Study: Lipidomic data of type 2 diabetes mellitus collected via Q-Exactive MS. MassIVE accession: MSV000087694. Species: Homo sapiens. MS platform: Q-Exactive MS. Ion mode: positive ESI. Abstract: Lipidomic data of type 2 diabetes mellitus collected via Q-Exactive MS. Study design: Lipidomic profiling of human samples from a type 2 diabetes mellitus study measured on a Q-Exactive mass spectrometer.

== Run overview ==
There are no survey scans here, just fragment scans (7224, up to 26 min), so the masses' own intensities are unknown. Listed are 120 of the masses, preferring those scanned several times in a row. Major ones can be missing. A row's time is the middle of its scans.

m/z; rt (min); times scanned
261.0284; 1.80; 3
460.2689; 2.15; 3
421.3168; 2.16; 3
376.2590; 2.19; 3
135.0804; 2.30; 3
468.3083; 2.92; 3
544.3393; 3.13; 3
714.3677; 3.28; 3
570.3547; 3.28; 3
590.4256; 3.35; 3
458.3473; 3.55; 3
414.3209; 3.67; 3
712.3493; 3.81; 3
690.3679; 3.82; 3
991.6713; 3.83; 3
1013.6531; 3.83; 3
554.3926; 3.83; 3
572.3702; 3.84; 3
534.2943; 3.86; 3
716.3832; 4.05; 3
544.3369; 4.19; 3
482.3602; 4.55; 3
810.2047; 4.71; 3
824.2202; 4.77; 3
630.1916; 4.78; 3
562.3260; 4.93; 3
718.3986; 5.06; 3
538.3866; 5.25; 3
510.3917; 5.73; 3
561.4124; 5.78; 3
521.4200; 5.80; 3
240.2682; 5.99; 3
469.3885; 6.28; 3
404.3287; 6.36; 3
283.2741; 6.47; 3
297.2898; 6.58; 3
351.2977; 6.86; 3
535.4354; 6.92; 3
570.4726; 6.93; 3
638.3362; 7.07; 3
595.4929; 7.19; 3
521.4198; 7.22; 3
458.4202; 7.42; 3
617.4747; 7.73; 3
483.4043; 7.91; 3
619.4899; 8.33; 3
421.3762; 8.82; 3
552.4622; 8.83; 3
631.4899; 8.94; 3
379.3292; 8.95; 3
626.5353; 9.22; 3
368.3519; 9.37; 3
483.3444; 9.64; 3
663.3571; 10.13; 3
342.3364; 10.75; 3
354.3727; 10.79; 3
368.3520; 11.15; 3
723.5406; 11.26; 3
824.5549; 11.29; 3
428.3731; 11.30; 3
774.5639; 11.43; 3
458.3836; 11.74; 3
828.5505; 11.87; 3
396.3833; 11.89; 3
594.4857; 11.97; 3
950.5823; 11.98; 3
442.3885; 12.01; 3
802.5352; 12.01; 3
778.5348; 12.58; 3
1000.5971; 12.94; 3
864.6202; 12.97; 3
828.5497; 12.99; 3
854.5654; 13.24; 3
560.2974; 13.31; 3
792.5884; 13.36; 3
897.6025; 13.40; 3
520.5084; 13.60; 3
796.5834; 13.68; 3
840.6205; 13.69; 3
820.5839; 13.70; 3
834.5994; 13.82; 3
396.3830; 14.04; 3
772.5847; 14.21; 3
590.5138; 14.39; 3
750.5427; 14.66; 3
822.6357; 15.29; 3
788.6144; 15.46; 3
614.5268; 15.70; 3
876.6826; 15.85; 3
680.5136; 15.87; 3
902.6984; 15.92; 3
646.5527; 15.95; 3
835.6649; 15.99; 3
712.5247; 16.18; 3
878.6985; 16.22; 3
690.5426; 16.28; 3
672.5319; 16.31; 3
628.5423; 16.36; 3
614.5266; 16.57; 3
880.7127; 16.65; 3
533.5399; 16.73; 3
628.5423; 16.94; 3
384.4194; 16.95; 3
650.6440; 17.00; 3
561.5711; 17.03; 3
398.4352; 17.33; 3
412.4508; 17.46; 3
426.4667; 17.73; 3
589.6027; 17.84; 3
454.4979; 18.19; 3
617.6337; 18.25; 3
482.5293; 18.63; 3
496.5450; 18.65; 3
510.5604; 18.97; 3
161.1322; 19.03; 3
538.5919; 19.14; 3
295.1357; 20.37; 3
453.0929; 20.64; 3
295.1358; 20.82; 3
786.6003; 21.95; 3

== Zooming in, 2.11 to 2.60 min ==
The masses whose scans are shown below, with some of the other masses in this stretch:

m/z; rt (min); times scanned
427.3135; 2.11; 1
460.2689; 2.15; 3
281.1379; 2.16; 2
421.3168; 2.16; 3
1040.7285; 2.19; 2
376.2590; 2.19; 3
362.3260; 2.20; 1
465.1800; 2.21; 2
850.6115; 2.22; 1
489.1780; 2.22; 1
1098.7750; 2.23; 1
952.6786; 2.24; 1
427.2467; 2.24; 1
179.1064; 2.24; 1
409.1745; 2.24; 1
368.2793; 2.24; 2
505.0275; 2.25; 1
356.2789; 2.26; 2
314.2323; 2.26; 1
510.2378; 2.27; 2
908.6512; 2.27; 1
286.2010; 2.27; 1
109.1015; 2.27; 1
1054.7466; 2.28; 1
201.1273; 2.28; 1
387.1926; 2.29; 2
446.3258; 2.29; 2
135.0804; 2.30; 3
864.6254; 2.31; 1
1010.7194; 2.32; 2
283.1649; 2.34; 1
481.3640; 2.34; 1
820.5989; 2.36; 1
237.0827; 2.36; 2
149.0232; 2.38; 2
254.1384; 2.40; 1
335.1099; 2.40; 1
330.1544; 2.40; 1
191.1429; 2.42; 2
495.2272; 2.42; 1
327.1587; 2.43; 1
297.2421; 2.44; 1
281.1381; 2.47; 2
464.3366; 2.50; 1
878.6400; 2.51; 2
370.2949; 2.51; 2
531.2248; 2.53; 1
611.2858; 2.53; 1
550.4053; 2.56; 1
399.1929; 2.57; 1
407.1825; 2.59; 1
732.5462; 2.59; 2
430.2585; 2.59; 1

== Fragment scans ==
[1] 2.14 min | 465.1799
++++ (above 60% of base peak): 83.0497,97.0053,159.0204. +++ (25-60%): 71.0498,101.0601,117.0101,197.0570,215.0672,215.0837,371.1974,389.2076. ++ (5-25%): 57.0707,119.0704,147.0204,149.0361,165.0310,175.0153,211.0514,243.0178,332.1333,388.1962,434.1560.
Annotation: Reads as metal adduct ion.

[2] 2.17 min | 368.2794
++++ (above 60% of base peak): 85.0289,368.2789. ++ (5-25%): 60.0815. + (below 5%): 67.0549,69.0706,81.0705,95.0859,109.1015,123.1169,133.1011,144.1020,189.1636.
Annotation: The ion is C21H38NO4+.
Peaks: m/z 368.2789 precursor | m/z 95.0859 C7H11+ | m/z 85.0289 C4H5O2+ | m/z 81.0705 C6H9+ | m/z 60.0815 C3H10N+

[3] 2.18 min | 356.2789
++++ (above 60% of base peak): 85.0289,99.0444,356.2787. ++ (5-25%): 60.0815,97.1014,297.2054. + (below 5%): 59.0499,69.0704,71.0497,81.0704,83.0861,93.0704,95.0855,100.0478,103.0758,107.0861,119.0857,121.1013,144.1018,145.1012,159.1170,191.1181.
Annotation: [M+H]+ of CAR 13:1, C20H37NO4 (rule-based lipid annotation).
Peaks: m/z 356.2787 precursor | m/z 99.0444 C5H7O2+ | m/z 97.1014 C7H13+ | m/z 95.0855 C7H11+ | m/z 85.0289 C4H5O2+ | m/z 81.0704 C6H9+ | m/z 69.0704 C5H9+ | m/z 60.0815 C3H10N+

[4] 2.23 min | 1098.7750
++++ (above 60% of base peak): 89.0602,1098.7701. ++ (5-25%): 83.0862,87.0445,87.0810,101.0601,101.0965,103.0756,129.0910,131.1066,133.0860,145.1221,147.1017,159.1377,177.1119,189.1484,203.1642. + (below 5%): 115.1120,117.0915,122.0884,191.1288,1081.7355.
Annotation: Ion formula probably C53H112NO21+.
Peaks: m/z 1098.7701 precursor | m/z 203.1642 C11H23O3+ | m/z 191.1288 C9H19O4+ | m/z 189.1484 C10H21O3+ | m/z 177.1119 C8H17O4+ | m/z 159.1377 C9H19O2+ | m/z 147.1017 C7H15O3+ | m/z 145.1221 C8H17O2+ | m/z 133.0860 C6H13O3+ | m/z 131.1066 C7H15O2+ | m/z 129.0910 C7H13O2+ | m/z 117.0915 C6H13O2+ | m/z 115.1120 C7H15O+ | m/z 103.0756 C5H11O2+ | m/z 101.0965 C6H13O+ | m/z 101.0601 C5H9O2+ | m/z 89.0602 C4H9O2+ | m/z 87.0810 C5H11O+ | m/z 87.0445 C4H7O2+ | m/z 83.0862 C6H11+

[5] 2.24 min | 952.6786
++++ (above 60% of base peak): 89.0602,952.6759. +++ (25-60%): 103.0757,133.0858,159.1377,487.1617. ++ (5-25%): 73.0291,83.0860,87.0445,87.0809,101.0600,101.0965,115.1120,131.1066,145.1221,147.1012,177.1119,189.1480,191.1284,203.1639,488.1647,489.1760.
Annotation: Fragments with one fitting formula: 145.1221 C8H17O2+, 133.0858 C6H13O3+, 131.1066 C7H15O2+, 115.1120 C7H15O+, 103.0757 C5H11O2+, 101.0965 C6H13O+, 101.0600 C5H9O2+, 89.0602 C4H9O2+, 87.0809 C5H11O+, 87.0445 C4H7O2+, 83.0860 C6H11+, 73.0291 C3H5O2+. Possible markers: 133.0858 (polyethylene glycol unit), 89.0602 (polyethylene glycol unit).

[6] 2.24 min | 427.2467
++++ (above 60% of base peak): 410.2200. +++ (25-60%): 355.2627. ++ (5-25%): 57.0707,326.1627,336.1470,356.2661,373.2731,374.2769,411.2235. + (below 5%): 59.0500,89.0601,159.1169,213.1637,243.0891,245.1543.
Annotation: Candidate ion formulas, none certain: C20H36N4O4P+, score 0.26; C25H32N4NaO+, score 0.08.

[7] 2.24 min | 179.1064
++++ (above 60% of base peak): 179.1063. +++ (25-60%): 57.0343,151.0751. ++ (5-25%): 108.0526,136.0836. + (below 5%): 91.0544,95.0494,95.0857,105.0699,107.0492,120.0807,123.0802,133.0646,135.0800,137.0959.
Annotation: C11H15O2+; most likely C11H14O2 as [M+H]+. No structure assigned.
Peaks: m/z 179.1063 precursor | m/z 151.0751 C9H11O2+ | m/z 133.0646 C9H9O+ | m/z 107.0492 C7H7O+ | m/z 105.0699 C8H9+ | m/z 95.0494 C6H7O+ | m/z 57.0343 C3H5O+
Structure candidates for C11H14O2 [M+H]+, most likely first: 1-(4-ethoxyphenyl)propan-1-one, CCOc1ccc(C(=O)CC)cc1 0.06 | 5-phenylvaleric acid, O=C(O)CCCCc1ccccc1 0.04 | something else 0.90

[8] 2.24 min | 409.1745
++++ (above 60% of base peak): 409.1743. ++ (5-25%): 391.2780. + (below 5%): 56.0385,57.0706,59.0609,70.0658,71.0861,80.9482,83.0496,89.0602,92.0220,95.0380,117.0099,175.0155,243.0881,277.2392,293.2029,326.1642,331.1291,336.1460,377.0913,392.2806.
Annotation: Mass differences fit C6H6 to 331.1291. Fragments with one fitting formula: 71.0861 C5H11+.

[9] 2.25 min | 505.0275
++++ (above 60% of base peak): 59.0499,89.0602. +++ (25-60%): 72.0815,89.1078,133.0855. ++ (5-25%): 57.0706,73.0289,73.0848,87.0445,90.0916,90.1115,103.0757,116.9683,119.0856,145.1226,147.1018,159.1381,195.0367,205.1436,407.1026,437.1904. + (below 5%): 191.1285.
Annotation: Fragments with one fitting formula: 159.1381 C9H19O2+, 147.1018 C7H15O3+, 145.1226 C8H17O2+, 119.0856 C9H11+, 103.0757 C5H11O2+, 90.0916 C4H12NO+, 89.1078 C4H13N2+, 89.0602 C4H9O2+, 87.0445 C4H7O2+, 73.0289 C3H5O2+. Possible markers: 89.0602 (polyethylene glycol unit).

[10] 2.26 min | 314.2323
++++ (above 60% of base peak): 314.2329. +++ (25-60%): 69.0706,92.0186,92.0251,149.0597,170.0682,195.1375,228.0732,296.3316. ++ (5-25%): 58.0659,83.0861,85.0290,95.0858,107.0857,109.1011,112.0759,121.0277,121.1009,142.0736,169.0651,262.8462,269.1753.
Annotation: Ion formula probably C17H32NO4+. This scan alone may not settle the call.
Peaks: m/z 314.2329 precursor | m/z 269.1753 C15H25O4+ | m/z 195.1375 C12H19O2+ | m/z 149.0597 C9H9O2+ | m/z 121.1009 C9H13+ | m/z 121.0277 C7H5O2+ | m/z 112.0759 C6H10NO+ | m/z 109.1011 C8H13+ | m/z 107.0857 C8H11+ | m/z 95.0858 C7H11+ | m/z 92.0251 C6H4O+• | m/z 85.0290 C4H5O2+ | m/z 83.0861 C6H11+ | m/z 69.0706 C5H9+ | m/z 58.0659 C3H8N+

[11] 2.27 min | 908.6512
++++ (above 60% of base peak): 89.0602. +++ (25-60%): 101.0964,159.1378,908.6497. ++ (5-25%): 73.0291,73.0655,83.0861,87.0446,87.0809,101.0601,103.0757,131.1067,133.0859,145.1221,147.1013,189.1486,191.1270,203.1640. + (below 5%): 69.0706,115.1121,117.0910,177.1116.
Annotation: Fragments with one fitting formula: 145.1221 C8H17O2+, 133.0859 C6H13O3+, 131.1067 C7H15O2+, 103.0757 C5H11O2+, 101.0964 C6H13O+, 101.0601 C5H9O2+, 89.0602 C4H9O2+, 87.0809 C5H11O+, 87.0446 C4H7O2+, 83.0861 C6H11+, 73.0291 C3H5O2+. Possible markers: 133.0859 (polyethylene glycol unit), 89.0602 (polyethylene glycol unit).

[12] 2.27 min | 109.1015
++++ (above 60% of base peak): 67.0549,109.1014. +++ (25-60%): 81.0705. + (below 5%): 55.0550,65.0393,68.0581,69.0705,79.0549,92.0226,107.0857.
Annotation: The ion is C8H13+.
Peaks: m/z 109.1014 precursor | m/z 81.0705 C6H9+ | m/z 79.0549 C6H7+ | m/z 67.0549 C5H7+

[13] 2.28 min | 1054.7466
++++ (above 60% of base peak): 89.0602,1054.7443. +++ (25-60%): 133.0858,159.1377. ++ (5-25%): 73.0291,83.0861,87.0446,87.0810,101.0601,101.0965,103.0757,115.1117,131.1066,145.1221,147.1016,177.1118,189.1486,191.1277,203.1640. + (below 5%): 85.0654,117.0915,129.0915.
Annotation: Fragments with one fitting formula: 147.1016 C7H15O3+, 145.1221 C8H17O2+, 133.0858 C6H13O3+, 131.1066 C7H15O2+, 129.0915 C7H13O2+, 115.1117 C7H15O+, 103.0757 C5H11O2+, 101.0965 C6H13O+, 101.0601 C5H9O2+, 89.0602 C4H9O2+, 87.0810 C5H11O+, 87.0446 C4H7O2+, 83.0861 C6H11+, 73.0291 C3H5O2+. Possible markers: 133.0858 (polyethylene glycol unit), 89.0602 (polyethylene glycol unit).

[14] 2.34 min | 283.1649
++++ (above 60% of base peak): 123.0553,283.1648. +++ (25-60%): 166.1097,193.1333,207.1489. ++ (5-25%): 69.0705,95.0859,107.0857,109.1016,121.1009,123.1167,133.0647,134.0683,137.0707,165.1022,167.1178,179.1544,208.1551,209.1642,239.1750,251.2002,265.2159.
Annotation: Mass differences fit CO2 to 239.1750. Fragments with one fitting formula: 167.1178 C9H15N2O+, 165.1022 C9H13N2O+, 133.0647 C9H9O+, 123.1167 C9H15+, 123.0553 C6H7N2O+, 121.1009 C9H13+, 109.1016 C8H13+, 107.0857 C8H11+, 95.0859 C7H11+, 69.0705 C5H9+.

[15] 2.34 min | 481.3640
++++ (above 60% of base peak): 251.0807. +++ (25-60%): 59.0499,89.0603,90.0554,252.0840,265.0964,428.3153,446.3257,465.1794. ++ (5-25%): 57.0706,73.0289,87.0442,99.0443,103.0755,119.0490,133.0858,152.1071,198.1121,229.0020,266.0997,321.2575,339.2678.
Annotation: The ion is C27H49N2O5+. This scan alone may not settle the call.

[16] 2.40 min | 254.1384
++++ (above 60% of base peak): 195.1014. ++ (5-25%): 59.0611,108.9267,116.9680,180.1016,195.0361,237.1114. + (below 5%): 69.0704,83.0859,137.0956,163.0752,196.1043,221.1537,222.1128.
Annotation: The ion is C13H20NO4+.
Peaks: m/z 222.1128 C12H16NO3+ | m/z 195.1014 C11H15O3+ | m/z 180.1016 C10H14NO2+ | m/z 163.0752 C10H11O2+

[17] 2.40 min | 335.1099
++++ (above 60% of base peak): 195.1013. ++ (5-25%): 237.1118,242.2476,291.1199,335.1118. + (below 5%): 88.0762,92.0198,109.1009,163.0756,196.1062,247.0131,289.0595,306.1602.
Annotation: C15H20NaO7+; most likely C15H20O7 as [M+Na]+. No structure assigned.
Peaks: m/z 335.1118 precursor | m/z 237.1118 C13H17O4+ | m/z 195.1013 C11H15O3+

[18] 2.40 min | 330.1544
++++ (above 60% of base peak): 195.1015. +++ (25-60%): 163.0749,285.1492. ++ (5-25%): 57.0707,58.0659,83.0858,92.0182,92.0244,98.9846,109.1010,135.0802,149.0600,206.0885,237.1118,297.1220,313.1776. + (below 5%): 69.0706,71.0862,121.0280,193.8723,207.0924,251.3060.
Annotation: Comes out with scan 17, and together they fit one molecule, C15H20O7, as [M+Na]+ there and [M+NH4]+ here. The ion is then C15H24NO7+.
Peaks: m/z 237.1118 C13H17O4+ | m/z 195.1015 C11H15O3+ | m/z 163.0749 C10H11O2+ | m/z 149.0600 C9H9O2+ | m/z 135.0802 C9H11O+ | m/z 109.1010 C8H13+ | m/z 83.0858 C6H11+ | m/z 71.0862 C5H11+ | m/z 69.0706 C5H9+ | m/z 57.0707 C4H9+

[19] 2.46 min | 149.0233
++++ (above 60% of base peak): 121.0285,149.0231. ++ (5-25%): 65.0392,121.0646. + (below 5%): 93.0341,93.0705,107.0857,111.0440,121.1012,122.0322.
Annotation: The ion is C8H5O3+.
Peaks: m/z 149.0231 precursor | m/z 121.0285 C7H5O2+ | m/z 65.0392 C5H5+

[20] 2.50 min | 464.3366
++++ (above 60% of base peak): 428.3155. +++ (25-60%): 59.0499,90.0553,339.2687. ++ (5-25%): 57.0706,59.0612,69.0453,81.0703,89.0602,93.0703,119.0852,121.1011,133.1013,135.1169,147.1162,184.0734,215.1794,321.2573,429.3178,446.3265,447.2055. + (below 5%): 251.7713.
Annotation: C27H46NO5+; most likely C27H45NO5 as [M+H]+. No structure assigned.
Peaks: m/z 446.3265 C27H44NO4+ | m/z 428.3155 C27H42NO3+ | m/z 339.2687 C24H35O+ | m/z 215.1794 C16H23+ | m/z 147.1162 C11H15+ | m/z 135.1169 C10H15+ | m/z 133.1013 C10H13+ | m/z 121.1011 C9H13+ | m/z 119.0852 C9H11+ | m/z 93.0703 C7H9+ | m/z 90.0553 C3H8NO2+ | m/z 81.0703 C6H9+ | m/z 59.0499 C3H7O+ | m/z 57.0706 C4H9+

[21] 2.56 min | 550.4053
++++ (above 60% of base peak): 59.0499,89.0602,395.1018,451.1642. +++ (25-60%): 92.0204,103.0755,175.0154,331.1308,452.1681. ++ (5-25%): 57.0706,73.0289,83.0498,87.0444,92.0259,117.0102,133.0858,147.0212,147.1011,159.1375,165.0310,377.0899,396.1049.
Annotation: Fragments with one fitting formula: 133.0858 C6H13O3+, 103.0755 C5H11O2+, 89.0602 C4H9O2+, 87.0444 C4H7O2+, 83.0498 C5H7O+, 73.0289 C3H5O2+. Possible markers: 133.0858 (polyethylene glycol unit), 89.0602 (polyethylene glycol unit).

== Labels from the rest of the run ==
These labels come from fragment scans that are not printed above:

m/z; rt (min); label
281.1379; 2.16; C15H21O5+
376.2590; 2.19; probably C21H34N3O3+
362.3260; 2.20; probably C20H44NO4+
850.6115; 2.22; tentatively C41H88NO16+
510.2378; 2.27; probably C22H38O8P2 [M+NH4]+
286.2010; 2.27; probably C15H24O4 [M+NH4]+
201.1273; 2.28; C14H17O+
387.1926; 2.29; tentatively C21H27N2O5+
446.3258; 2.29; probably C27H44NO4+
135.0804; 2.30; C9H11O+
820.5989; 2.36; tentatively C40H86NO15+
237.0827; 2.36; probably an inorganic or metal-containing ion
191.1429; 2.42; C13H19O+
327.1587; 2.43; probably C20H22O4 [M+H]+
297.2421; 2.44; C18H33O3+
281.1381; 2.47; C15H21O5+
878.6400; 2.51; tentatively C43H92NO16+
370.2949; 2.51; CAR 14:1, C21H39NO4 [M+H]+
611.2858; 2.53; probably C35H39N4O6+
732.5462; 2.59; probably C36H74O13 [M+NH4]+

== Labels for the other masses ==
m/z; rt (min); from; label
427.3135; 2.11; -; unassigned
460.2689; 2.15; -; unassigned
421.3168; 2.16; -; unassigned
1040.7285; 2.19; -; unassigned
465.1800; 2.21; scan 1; probably a metal adduct ion
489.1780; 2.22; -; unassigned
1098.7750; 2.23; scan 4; tentatively C53H112NO21+
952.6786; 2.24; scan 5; unassigned
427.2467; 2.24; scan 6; unassigned
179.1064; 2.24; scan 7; probably C11H14O2 [M+H]+
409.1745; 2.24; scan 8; unassigned
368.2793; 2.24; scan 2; C21H38NO4+
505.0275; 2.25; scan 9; unassigned
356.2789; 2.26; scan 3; CAR 13:1, C20H37NO4 [M+H]+
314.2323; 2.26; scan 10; tentatively C17H32NO4+
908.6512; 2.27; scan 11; unassigned
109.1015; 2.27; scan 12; C8H13+
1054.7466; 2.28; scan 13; unassigned
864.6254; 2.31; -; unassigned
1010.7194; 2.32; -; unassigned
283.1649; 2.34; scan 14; unassigned
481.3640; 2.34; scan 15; probably C27H49N2O5+
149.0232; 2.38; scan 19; C8H5O3+
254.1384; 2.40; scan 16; C13H20NO4+
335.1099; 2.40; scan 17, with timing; probably [M+Na]+ of the molecule that gives 330.1544 (C15H20O7)
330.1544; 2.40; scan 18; probably C15H20O7 [M+NH4]+
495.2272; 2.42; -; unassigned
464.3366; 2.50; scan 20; probably C27H45NO5 [M+H]+
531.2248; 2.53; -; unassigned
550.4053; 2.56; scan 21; unassigned
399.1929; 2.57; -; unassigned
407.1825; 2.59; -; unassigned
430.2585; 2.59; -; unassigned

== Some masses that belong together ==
- At 2.40 min, 2 masses probably come from one molecule, C15H20O7: 330.1544 [M+NH4]+ and 335.1099 [M+Na]+.